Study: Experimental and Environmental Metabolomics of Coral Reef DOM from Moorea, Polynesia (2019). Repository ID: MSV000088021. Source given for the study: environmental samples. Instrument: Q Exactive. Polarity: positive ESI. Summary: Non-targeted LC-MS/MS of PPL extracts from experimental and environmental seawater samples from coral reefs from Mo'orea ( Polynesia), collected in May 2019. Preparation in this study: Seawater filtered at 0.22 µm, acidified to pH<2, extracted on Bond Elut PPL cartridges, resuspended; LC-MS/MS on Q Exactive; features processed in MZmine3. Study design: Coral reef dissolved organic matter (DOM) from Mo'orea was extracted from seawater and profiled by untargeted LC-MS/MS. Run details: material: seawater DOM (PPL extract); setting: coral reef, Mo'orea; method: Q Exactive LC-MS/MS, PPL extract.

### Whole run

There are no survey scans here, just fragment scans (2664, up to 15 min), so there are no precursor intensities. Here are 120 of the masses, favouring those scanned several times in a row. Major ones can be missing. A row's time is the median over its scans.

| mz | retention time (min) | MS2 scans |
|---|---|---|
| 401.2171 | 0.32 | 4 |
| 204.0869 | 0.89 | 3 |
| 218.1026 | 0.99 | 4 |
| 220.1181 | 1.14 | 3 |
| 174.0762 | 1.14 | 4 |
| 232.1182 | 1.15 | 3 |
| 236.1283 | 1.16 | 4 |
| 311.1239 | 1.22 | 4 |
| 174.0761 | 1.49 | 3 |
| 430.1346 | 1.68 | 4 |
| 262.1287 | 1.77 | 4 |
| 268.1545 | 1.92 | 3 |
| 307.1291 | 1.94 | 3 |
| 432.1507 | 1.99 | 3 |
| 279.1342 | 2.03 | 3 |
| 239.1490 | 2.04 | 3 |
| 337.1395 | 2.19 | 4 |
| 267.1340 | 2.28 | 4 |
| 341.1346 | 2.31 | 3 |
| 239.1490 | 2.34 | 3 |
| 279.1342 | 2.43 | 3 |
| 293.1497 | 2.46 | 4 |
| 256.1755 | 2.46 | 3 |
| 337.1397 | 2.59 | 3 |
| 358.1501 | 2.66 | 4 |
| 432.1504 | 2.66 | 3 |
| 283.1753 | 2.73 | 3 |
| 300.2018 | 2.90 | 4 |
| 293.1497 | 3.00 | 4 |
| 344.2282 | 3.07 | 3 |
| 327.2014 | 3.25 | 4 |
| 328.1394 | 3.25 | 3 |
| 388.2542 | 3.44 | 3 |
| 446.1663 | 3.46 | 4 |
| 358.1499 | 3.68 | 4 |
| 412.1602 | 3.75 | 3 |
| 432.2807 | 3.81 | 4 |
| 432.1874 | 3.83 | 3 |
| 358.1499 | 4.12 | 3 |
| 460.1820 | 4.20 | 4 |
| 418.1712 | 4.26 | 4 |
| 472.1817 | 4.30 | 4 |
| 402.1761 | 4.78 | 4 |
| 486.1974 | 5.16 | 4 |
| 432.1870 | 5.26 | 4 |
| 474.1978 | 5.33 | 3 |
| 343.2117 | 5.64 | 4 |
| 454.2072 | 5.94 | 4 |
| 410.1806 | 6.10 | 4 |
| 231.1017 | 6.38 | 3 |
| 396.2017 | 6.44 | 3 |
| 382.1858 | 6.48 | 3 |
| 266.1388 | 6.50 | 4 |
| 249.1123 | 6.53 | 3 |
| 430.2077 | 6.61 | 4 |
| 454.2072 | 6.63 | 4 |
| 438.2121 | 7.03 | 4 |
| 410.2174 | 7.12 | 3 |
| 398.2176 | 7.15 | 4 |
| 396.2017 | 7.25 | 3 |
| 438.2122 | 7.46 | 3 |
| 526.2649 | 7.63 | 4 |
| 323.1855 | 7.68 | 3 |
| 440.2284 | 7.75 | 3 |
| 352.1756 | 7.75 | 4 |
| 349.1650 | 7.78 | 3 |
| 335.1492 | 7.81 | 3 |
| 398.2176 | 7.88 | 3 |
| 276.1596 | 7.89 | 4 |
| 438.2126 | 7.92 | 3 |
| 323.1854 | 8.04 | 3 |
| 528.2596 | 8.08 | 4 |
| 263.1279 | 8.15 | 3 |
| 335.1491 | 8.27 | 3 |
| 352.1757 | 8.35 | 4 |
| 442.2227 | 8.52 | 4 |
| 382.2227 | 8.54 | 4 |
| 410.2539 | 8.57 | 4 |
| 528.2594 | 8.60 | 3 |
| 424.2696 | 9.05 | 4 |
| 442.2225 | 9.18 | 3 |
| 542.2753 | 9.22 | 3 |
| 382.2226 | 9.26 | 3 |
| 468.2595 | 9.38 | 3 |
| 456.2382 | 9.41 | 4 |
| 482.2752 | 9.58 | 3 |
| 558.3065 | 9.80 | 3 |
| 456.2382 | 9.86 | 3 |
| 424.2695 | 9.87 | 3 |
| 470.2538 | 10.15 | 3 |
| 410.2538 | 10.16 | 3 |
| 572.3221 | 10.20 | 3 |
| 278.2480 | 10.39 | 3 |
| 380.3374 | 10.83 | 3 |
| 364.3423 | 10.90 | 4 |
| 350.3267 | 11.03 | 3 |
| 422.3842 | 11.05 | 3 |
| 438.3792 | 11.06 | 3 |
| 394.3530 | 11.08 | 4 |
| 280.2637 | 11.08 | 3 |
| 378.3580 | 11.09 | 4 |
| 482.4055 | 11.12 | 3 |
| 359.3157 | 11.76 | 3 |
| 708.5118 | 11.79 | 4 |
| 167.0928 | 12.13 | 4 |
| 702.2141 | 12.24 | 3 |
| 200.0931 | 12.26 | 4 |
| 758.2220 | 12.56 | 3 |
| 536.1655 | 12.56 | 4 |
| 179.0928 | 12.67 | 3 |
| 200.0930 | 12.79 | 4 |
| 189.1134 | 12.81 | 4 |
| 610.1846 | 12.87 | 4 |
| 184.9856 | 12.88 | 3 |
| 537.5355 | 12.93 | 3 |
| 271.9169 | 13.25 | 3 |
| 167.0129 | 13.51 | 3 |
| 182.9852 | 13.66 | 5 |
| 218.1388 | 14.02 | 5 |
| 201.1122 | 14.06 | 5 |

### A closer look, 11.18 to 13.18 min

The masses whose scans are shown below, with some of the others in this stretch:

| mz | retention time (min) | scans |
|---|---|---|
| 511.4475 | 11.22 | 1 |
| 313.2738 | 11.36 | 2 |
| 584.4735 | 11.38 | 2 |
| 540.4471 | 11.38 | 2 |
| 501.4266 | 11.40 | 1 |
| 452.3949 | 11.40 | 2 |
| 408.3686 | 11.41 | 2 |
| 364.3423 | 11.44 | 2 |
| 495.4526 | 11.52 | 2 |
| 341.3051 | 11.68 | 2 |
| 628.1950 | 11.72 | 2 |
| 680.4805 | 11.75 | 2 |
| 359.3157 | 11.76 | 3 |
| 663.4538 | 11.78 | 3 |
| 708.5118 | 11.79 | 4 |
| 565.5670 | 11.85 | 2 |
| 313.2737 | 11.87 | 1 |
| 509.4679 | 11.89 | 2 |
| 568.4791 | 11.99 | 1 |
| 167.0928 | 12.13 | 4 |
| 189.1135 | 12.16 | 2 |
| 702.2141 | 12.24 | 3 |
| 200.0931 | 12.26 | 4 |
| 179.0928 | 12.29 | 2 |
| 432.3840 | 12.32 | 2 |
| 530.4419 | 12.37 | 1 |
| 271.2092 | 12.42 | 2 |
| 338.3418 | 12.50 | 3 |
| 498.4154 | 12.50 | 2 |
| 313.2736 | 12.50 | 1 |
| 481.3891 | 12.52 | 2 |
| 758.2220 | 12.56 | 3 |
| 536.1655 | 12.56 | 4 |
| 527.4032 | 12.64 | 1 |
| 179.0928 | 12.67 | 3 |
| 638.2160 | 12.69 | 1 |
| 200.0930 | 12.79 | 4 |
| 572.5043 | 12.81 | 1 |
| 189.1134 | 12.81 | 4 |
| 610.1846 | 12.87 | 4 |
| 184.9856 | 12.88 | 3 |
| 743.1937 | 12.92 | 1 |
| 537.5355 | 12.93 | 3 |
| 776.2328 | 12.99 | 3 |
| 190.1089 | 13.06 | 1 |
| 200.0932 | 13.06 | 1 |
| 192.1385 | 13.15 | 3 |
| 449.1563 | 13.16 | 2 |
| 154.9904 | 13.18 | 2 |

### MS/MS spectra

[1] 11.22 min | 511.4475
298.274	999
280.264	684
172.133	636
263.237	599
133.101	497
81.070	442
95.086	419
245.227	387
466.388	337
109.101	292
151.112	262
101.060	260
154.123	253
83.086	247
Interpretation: Tentative composition C30H59N2O4+.
Peak formulas, by exact mass:
  81.070: C6H9+
  83.086: C6H11+
  95.086: C7H11+
  101.060: C5H9O2+
  109.101: C8H13+
  133.101: C10H13+
  151.112: C10H15O+
  154.123: C9H16NO+
  172.133: C9H18NO2+
  245.227: C18H29+
  263.237: C18H31O+
  280.264: C18H34NO+
  298.274: C18H36NO2+
  466.388: C28H52NO4+ (loss of C2H7N)

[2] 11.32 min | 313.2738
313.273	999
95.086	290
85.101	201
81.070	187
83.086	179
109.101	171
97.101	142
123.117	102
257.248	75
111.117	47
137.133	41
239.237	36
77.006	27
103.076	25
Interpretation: The ion is C19H37O3+. Likely class: Glycerolipids.
Peak formulas, by exact mass:
  81.070: C6H9+
  83.086: C6H11+
  85.101: C6H13+
  95.086: C7H11+
  97.101: C7H13+
  103.076: C5H11O2+
  109.101: C8H13+
  111.117: C8H15+
  123.117: C9H15+
  137.133: C10H17+
  239.237: C16H31O+ (loss of C3H6O2)
  257.248: C16H33O2+ (loss of C3H4O)
  313.273: C19H37O3+ precursor

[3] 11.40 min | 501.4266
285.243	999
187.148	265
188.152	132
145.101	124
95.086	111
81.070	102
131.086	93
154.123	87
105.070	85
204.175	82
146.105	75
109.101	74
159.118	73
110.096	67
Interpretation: Tentative composition C28H57N2O5+. Another ion of the same compound would help confirm this.
Peak formulas, by exact mass:
  81.070: C6H9+
  95.086: C7H11+
  105.070: C8H9+
  109.101: C8H13+
  110.096: C7H12N+
  131.086: C10H11+
  145.101: C11H13+
  154.123: C9H16NO+
  187.148: C14H19+
  204.175: C14H22N+
  285.243: C17H33O3+

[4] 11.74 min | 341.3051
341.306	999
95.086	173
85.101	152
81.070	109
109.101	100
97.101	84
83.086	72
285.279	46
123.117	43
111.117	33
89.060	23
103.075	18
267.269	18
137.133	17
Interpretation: The ion is C21H41O3+. Likely class: Glycerolipids.
Peak formulas, by exact mass:
  81.070: C6H9+
  83.086: C6H11+
  85.101: C6H13+
  95.086: C7H11+
  97.101: C7H13+
  103.075: C5H11O2+
  109.101: C8H13+
  111.117: C8H15+
  123.117: C9H15+
  137.133: C10H17+
  267.269: C18H35O+ (loss of C3H6O2)
  285.279: C18H37O2+ (loss of C3H4O)
  341.306: C21H41O3+ precursor

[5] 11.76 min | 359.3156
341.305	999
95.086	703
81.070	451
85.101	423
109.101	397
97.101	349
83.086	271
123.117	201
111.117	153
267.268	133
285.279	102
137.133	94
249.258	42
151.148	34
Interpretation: C21H42O4, [M+H]+: MG 18:0 or an isomer (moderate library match). The spectrum gives chain length, not branching or attachment site. (monoacylglycerol).
Peak formulas, by exact mass:
  81.070: C6H9+
  83.086: C6H11+
  85.101: C6H13+
  95.086: C7H11+
  97.101: C7H13+
  109.101: C8H13+
  111.117: C8H15+
  123.117: C9H15+
  137.133: C10H17+
  151.148: C11H19+
  249.258: C18H33+
  267.268: C18H35O+ (loss of C3H8O3)
  285.279: C18H37O2+ (loss of C3H6O2)
  341.305: C21H41O3+ (loss of H2O)

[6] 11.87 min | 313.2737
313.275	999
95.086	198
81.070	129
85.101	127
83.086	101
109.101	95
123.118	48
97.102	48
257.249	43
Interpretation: The ion is C19H37O3+. Likely class: Glycerolipids.
Peak formulas, by exact mass:
  81.070: C6H9+
  83.086: C6H11+
  85.101: C6H13+
  95.086: C7H11+
  97.102: C7H13+
  109.101: C8H13+
  123.118: C9H15+
  313.275: C19H37O3+ precursor

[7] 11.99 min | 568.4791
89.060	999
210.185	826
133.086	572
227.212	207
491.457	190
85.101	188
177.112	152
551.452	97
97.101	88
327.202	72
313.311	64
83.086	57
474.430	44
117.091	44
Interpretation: The ion is C30H66NO8+. Likely class: Organooxygen compounds.
Peak formulas, by exact mass:
  83.086: C6H11+
  85.101: C6H13+
  97.101: C7H13+
  117.091: C6H13O2+
  210.185: C13H24NO+
  327.202: C14H31O8+
  551.452: C30H63O8+ (loss of NH3)

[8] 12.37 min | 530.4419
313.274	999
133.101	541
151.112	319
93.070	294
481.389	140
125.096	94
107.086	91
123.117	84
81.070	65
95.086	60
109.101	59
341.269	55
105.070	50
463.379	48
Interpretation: Likely formula C30H56O6 ([M+NH4]+, ion C30H60NO6+).
Peak formulas, by exact mass:
  81.070: C6H9+
  93.070: C7H9+
  95.086: C7H11+
  105.070: C8H9+
  107.086: C8H11+
  109.101: C8H13+
  123.117: C9H15+
  125.096: C8H13O+
  133.101: C10H13+
  151.112: C10H15O+
  313.274: C19H37O3+
  341.269: C20H37O4+
  463.379: C29H51O4+
  481.389: C29H53O5+

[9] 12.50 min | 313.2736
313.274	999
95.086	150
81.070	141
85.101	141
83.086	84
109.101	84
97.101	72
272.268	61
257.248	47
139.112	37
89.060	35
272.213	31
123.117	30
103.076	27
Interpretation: Probably MG 16:0, C19H38O4, as [M+H-H2O]+.
Peak formulas, by exact mass:
  81.070: C6H9+
  83.086: C6H11+
  85.101: C6H13+
  95.086: C7H11+
  97.101: C7H13+
  103.076: C5H11O2+
  109.101: C8H13+
  123.117: C9H15+
  139.112: C9H15O+
  257.248: C16H33O2+ (loss of C3H4O)
  313.274: C19H37O3+ precursor

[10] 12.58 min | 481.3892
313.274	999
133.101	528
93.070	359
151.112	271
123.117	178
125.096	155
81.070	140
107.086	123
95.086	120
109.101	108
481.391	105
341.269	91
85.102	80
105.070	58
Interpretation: The ion is C29H53O5+. Another ion of the same compound would help confirm this.
Peak formulas, by exact mass:
  81.070: C6H9+
  85.102: C6H13+
  93.070: C7H9+
  95.086: C7H11+
  105.070: C8H9+
  107.086: C8H11+
  109.101: C8H13+
  123.117: C9H15+
  125.096: C8H13O+
  133.101: C10H13+
  151.112: C10H15O+
  313.274: C19H37O3+
  341.269: C20H37O4+
  481.391: C29H53O5+ precursor

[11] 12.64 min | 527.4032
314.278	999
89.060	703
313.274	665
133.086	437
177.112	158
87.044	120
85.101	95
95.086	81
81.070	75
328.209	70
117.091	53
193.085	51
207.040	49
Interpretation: By mass alone: 133.086 C6H13O3+, 117.091 C6H13O2+, 95.086 C7H11+, 89.060 C4H9O2+, 87.044 C4H7O2+, 85.101 C6H13+, 81.070 C6H9+. Possible markers: 133.086 (polyethylene glycol unit), 89.060 (polyethylene glycol unit).

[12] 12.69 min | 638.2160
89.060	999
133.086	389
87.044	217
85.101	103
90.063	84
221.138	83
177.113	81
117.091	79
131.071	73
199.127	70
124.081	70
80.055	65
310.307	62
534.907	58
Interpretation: By mass alone: 133.086 C6H13O3+, 117.091 C6H13O2+, 89.060 C4H9O2+, 87.044 C4H7O2+, 85.101 C6H13+. Possible markers: 133.086 (polyethylene glycol unit), 89.060 (polyethylene glycol unit).

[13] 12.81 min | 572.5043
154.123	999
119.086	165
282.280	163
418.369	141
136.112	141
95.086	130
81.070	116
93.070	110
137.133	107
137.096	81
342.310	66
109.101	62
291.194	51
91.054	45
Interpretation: Tentative composition C37H66NO3+.
Peak formulas, by exact mass:
  81.070: C6H9+
  91.054: C7H7+
  93.070: C7H9+
  95.086: C7H11+
  109.101: C8H13+
  119.086: C9H11+
  136.112: C9H14N+
  137.096: C9H13O+
  137.133: C10H17+
  154.123: C9H16NO+
  282.280: C18H36NO+
  418.369: C27H48NO2+

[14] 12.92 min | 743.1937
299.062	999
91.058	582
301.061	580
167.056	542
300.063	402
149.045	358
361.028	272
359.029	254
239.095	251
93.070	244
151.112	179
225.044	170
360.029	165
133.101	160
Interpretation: By mass alone: 151.112 C10H15O+, 133.101 C10H13+, 93.070 C7H9+.

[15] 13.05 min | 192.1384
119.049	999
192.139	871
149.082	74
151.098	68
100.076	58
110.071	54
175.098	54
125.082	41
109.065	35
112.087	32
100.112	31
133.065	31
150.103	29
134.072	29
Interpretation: The ion is C12H18NO+. Likely class: Benzene and substituted derivatives.
Peak formulas, by exact mass:
  100.076: C5H10NO+ (loss of C7H8)
  119.049: C8H7O+ (loss of C4H11N)
  192.139: C12H18NO+ precursor

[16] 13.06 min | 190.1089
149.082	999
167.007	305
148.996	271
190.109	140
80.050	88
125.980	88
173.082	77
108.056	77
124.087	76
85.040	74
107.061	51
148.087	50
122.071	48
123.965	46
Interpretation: The ion is C9H12N5+.
Peak formulas, by exact mass:
  80.050: C5H6N+
  107.061: C6H7N2+ (loss of C3H5N3)
  108.056: C5H6N3+ (loss of C4H6N2)
  122.071: C6H8N3+ (loss of C3H4N2)
  124.087: C6H10N3+ (loss of C3H2N2)
  148.087: C8H10N3+ (loss of CH2N2)
  149.082: C7H9N4+ (loss of C2H3N)
  173.082: C9H9N4+ (loss of NH3)
  190.109: C9H12N5+ precursor

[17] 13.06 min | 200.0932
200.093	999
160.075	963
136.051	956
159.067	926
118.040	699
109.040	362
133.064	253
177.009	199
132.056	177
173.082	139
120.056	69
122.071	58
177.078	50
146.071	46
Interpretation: The ion is C10H10N5+.
Peak formulas, by exact mass:
  118.040: C6H4N3+ (loss of C4H6N2)
  120.056: C6H6N3+ (loss of C4H4N2)
  122.071: C6H8N3+ (loss of C4H2N2)
  132.056: C7H6N3+ (loss of C3H4N2)
  133.064: C7H7N3+•
  146.071: C8H8N3+ (loss of C2H2N2)
  159.067: C8H7N4+ (loss of C2H3N)
  160.075: C8H8N4+•
  173.082: C9H9N4+ (loss of HCN)
  200.093: C10H10N5+ precursor

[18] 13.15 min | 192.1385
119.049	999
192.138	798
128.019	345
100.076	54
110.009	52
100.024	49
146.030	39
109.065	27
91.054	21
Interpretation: The ion is C12H18NO+. Likely class: Benzene and substituted derivatives.
Peak formulas, by exact mass:
  100.076: C5H10NO+ (loss of C7H8)
  119.049: C8H7O+ (loss of C4H11N)
  192.138: C12H18NO+ precursor

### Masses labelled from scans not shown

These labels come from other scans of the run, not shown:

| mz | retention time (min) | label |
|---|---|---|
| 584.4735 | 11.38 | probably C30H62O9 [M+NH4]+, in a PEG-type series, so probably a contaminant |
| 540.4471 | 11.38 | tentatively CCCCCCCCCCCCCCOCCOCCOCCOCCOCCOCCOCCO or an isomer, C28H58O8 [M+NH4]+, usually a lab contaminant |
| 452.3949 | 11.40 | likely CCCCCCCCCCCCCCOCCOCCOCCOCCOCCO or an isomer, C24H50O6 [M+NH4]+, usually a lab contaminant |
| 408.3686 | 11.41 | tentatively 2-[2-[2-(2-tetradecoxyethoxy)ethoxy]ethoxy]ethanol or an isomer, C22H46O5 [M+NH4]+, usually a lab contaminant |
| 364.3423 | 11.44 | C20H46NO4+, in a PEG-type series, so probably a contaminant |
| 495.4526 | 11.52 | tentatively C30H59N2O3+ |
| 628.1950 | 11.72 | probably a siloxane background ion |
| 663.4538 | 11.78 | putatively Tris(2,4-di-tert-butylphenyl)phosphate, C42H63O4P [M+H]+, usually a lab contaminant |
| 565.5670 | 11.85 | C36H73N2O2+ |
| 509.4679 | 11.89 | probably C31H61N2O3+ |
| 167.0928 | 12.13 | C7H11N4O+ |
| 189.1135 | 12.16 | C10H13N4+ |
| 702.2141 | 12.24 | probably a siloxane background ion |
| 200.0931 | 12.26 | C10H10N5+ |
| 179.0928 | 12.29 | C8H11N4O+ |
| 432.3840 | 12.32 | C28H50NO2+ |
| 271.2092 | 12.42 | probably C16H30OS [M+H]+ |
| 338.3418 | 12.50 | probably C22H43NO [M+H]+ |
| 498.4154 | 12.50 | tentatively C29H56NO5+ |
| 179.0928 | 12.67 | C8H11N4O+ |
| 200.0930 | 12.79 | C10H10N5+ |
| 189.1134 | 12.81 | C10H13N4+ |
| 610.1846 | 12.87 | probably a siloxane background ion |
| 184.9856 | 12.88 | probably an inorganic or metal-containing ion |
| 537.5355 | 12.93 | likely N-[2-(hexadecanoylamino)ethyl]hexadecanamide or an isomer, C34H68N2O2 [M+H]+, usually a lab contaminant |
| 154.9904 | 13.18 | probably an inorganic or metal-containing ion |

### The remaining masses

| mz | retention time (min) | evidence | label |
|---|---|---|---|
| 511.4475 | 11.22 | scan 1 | tentatively C30H59N2O4+ |
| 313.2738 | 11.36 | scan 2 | C19H37O3+ |
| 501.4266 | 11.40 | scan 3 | tentatively C28H57N2O5+ |
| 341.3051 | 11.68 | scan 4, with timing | probably [M+H-H2O]+ of the molecule that gives 359.3157 (tentatively MG 18:0 or an isomer) |
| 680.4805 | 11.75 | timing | probably [M+NH4]+ of the molecule that gives 663.4538 (putatively Tris(2,4-di-tert-butylphenyl)phosphate), usually a lab contaminant |
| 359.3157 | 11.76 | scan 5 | tentatively MG 18:0 or an isomer, C21H42O4 [M+H]+ |
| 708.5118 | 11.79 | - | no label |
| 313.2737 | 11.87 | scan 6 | C19H37O3+ |
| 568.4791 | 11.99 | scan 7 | C30H66NO8+ |
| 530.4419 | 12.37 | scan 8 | probably C30H56O6 [M+NH4]+ |
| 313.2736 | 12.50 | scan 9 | likely MG 16:0, C19H38O4 [M+H-H2O]+ |
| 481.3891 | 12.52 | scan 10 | probably C29H53O5+ |
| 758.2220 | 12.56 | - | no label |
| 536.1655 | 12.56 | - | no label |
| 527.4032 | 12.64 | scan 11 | no label |
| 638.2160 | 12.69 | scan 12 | no label |
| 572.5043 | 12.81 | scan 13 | tentatively C37H66NO3+ |
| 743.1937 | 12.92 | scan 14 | no label |
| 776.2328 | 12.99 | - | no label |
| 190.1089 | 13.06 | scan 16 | C9H12N5+ |
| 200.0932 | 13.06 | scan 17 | C10H10N5+ |
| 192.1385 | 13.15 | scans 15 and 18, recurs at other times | C12H18NO+ (perhaps background, or a peak's tail) |
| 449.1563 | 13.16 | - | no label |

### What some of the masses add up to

- At 11.76 min, 2 masses probably come from one molecule, tentatively MG 18:0 or an isomer (C21H42O4): 359.3157 [M+H]+ and 341.3051 [M+H-H2O]+.
- At 11.78 min, 2 masses probably come from one molecule, putatively Tris(2,4-di-tert-butylphenyl)phosphate (C42H63O4P), usually a lab contaminant: 663.4538 [M+H]+ and 680.4805 [M+NH4]+.